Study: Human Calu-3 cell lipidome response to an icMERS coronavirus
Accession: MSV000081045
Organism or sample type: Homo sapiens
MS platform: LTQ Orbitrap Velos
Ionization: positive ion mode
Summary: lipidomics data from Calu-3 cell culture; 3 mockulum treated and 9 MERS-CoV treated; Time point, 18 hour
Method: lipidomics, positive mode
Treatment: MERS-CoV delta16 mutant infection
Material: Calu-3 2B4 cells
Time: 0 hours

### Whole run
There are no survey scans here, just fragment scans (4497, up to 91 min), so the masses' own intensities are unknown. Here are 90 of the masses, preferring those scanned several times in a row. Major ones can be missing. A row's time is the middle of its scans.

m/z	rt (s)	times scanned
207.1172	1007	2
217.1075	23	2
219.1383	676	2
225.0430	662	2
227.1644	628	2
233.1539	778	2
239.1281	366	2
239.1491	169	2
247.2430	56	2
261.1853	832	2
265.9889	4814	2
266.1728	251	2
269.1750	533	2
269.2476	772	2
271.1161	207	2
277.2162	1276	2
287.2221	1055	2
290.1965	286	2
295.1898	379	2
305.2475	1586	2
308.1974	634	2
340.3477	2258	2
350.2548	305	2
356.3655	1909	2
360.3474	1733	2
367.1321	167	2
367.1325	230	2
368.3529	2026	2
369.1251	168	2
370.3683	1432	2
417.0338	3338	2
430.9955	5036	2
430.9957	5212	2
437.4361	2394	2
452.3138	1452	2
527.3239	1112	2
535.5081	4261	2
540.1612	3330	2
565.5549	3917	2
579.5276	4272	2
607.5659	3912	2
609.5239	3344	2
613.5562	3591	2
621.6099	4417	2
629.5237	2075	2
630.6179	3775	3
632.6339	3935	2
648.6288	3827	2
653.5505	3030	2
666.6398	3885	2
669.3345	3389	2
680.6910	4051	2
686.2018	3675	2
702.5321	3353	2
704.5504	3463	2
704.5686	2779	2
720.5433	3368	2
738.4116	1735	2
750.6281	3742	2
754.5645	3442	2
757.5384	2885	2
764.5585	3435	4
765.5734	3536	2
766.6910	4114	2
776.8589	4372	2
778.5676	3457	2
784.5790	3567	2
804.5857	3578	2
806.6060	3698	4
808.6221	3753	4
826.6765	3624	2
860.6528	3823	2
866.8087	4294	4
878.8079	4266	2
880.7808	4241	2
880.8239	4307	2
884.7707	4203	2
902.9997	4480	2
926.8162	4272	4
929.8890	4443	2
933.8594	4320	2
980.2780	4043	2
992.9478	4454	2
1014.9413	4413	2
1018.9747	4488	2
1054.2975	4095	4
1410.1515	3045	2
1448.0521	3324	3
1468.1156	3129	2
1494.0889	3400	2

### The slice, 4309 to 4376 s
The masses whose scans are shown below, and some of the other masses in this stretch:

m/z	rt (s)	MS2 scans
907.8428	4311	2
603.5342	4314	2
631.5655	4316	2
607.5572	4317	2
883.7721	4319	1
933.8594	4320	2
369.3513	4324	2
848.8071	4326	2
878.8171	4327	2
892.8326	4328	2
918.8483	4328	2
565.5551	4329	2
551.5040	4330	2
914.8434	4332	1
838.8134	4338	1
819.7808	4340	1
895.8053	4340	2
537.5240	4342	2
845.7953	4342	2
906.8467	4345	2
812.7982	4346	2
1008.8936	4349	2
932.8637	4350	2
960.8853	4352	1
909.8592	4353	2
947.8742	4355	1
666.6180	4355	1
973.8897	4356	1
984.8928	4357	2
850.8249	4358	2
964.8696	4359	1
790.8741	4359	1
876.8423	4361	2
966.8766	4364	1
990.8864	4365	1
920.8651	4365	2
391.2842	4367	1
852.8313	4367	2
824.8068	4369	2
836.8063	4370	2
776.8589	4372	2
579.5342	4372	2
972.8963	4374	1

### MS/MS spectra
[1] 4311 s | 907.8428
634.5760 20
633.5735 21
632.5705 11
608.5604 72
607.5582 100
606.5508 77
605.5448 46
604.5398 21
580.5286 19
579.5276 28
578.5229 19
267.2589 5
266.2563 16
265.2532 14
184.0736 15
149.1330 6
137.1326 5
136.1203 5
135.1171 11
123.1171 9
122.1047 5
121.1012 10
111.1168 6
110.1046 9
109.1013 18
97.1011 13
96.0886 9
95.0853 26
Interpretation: Composition C56H111N2O6+; not identified further. Another ion of the same compound would help confirm this. Estimated probability 0.91.

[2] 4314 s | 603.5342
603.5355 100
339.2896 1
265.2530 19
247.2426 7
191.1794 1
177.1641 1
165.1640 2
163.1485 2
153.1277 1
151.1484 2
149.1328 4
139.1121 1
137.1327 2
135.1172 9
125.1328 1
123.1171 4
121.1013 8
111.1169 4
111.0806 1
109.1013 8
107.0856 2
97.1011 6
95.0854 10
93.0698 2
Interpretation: Assigned ions: 265.2530 C18H33O+, 135.1172 C10H15+, 109.1013 C8H13+, 95.0854 C7H11+. Ion C39H71O4+, likely [M+H-H2O]+ of C39H72O5; structure open. Estimated probability 0.96.

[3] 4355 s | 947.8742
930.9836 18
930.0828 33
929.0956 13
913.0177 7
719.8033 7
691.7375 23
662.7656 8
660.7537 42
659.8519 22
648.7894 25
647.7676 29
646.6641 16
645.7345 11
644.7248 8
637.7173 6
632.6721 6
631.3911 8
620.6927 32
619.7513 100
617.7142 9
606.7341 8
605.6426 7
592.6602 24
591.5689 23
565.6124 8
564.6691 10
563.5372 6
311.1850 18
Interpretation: Tentative composition C59H115N2O6+. Another ion of the same compound would help confirm this.

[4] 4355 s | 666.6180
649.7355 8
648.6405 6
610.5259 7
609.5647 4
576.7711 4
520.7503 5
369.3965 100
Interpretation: Composition C45H80NO2+; not identified further. Estimated probability 0.92. Likely class: Steroids and steroid derivatives. A better scan would help confirm this.

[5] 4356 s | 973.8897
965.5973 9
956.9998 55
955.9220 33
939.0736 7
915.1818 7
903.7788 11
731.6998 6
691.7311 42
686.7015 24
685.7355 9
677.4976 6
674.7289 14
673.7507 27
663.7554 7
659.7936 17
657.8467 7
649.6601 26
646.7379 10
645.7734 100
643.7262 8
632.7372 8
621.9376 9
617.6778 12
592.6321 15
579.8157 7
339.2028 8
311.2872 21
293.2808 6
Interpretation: Tentative composition C61H117N2O6+. Another ion of the same compound would help confirm this.

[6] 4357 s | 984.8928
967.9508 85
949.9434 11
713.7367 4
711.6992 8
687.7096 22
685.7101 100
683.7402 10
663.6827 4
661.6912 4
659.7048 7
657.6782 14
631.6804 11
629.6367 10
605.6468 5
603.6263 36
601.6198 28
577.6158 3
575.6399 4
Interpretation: Composition C63H118NO6+; not identified further. A better scan would help confirm this.

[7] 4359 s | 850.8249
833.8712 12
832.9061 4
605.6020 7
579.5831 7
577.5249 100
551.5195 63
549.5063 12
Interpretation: Tentative composition C54H108NO5+. A better scan would help confirm this. Some main peaks are unassigned, so the spectrum may be mixed.

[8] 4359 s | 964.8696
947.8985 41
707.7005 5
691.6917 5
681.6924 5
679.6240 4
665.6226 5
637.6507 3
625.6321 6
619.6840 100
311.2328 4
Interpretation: Tentative composition C63H114NO5+. A better scan would help confirm this.

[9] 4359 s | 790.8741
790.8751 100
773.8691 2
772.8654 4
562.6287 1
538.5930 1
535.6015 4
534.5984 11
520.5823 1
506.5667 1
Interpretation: Assigned ions: 772.8654 C54H110N+, 562.6287 C39H80N+, 538.5930 C36H76NO+, 534.5984 C37H76N+. [M+H]+ of C54H111NO; a weak lead is N,N-dioctadecyloctadecan-1-amine oxide, CCCCCCCCCCCCCCCCCC[N+]([O-])(CCCCCCCCCCCCCCCCCC)CCCCCCCCCCCCCCCCCC or something close to it. Estimated probability 0.60.

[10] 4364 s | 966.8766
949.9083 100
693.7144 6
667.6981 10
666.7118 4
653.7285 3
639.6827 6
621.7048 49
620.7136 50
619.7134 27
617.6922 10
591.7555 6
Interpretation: Tentative composition C63H114NO5+. The selected precursor is its M+2 isotope peak.

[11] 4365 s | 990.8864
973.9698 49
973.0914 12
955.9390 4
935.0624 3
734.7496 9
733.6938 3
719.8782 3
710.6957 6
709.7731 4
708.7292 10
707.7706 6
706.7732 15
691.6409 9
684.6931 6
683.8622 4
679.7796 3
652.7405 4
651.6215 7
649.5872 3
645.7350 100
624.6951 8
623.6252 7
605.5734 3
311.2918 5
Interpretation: Tentative composition C65H116NO5+. A better scan would help confirm this.

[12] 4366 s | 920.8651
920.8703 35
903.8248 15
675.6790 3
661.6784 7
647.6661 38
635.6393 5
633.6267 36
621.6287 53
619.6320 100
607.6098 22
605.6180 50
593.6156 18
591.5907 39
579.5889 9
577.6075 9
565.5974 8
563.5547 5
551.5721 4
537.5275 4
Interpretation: Tentative composition C58H114NO6+.

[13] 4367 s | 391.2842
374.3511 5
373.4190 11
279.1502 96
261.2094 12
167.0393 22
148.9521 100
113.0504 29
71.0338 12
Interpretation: Tentative composition C24H39O4+. A better scan would help confirm this. Some main peaks are unassigned, so the spectrum may be mixed.

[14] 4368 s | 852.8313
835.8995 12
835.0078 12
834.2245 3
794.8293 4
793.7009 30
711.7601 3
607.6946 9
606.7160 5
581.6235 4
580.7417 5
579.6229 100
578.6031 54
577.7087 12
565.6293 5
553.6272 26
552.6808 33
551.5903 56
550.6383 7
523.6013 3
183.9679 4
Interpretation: Tentative composition C54H108NO5+. The selected precursor is its M+2 isotope peak.

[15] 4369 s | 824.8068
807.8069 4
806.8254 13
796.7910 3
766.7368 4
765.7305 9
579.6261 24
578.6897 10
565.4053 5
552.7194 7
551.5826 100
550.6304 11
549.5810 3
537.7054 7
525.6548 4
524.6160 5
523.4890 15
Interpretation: Tentative composition C52H106NO5+.

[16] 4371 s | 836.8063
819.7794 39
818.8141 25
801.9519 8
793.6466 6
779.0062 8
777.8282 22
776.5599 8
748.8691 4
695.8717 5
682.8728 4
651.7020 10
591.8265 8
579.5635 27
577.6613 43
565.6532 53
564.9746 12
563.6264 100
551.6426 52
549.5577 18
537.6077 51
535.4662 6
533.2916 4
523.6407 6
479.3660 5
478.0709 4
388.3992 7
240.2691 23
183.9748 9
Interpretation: Peaks explained: 819.7794 C53H103O5+, 651.7020 C44H91O2+, 240.2691 C16H34N+. Tentative composition C53H106NO5+.

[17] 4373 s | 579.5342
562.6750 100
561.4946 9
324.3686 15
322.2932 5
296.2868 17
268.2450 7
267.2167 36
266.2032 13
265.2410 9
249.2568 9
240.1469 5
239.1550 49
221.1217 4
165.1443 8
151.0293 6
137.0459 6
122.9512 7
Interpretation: Composition C37H71O4+; not identified further. A better scan would help confirm this.

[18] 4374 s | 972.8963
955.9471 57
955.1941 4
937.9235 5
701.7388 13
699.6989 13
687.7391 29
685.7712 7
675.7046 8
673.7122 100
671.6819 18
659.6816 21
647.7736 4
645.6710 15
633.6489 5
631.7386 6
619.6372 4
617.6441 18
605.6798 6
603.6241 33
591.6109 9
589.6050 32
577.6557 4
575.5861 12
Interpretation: Fragment formulas: 687.7391 C48H95O+, 675.7046 C46H91O2+. Composition C62H118NO6+; not identified further.

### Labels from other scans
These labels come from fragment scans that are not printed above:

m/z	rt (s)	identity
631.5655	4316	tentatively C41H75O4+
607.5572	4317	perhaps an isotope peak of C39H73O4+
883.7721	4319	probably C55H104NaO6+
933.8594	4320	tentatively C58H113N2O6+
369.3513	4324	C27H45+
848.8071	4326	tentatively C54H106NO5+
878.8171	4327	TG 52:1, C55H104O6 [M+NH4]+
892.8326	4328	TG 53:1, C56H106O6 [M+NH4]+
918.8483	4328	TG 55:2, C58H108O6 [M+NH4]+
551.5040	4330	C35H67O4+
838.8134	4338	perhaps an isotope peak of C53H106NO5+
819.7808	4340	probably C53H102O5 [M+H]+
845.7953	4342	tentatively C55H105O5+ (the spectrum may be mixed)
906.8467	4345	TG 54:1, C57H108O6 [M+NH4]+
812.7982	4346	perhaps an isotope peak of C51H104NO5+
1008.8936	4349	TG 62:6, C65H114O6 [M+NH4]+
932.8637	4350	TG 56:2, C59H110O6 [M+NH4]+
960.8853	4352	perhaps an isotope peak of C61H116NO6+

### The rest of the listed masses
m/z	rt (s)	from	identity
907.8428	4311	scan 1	probably C56H111N2O6+
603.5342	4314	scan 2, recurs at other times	probably C39H72O5 [M+H-H2O]+ (perhaps background, or a peak's tail)
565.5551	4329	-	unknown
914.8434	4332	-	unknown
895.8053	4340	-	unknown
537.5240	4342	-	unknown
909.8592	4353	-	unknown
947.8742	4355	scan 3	tentatively C59H115N2O6+
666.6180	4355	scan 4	probably C45H80NO2+
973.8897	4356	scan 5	tentatively C61H117N2O6+
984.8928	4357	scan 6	probably C63H118NO6+
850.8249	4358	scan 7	tentatively C54H108NO5+ (the spectrum may be mixed)
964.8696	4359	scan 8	tentatively C63H114NO5+
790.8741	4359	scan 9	tentatively N,N-dioctadecyloctadecan-1-amine oxide or an isomer, C54H111NO [M+H]+, usually a lab contaminant
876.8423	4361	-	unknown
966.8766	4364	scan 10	perhaps an isotope peak of C63H114NO5+
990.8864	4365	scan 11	tentatively C65H116NO5+
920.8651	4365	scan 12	tentatively C58H114NO6+
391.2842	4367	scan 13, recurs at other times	tentatively C24H39O4+ (the spectrum may be mixed) (perhaps background, or a peak's tail)
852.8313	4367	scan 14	perhaps an isotope peak of C54H108NO5+
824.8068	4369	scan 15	tentatively C52H106NO5+
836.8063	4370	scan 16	tentatively C53H106NO5+
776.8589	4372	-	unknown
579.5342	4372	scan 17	probably C37H71O4+
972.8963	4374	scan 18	probably C62H118NO6+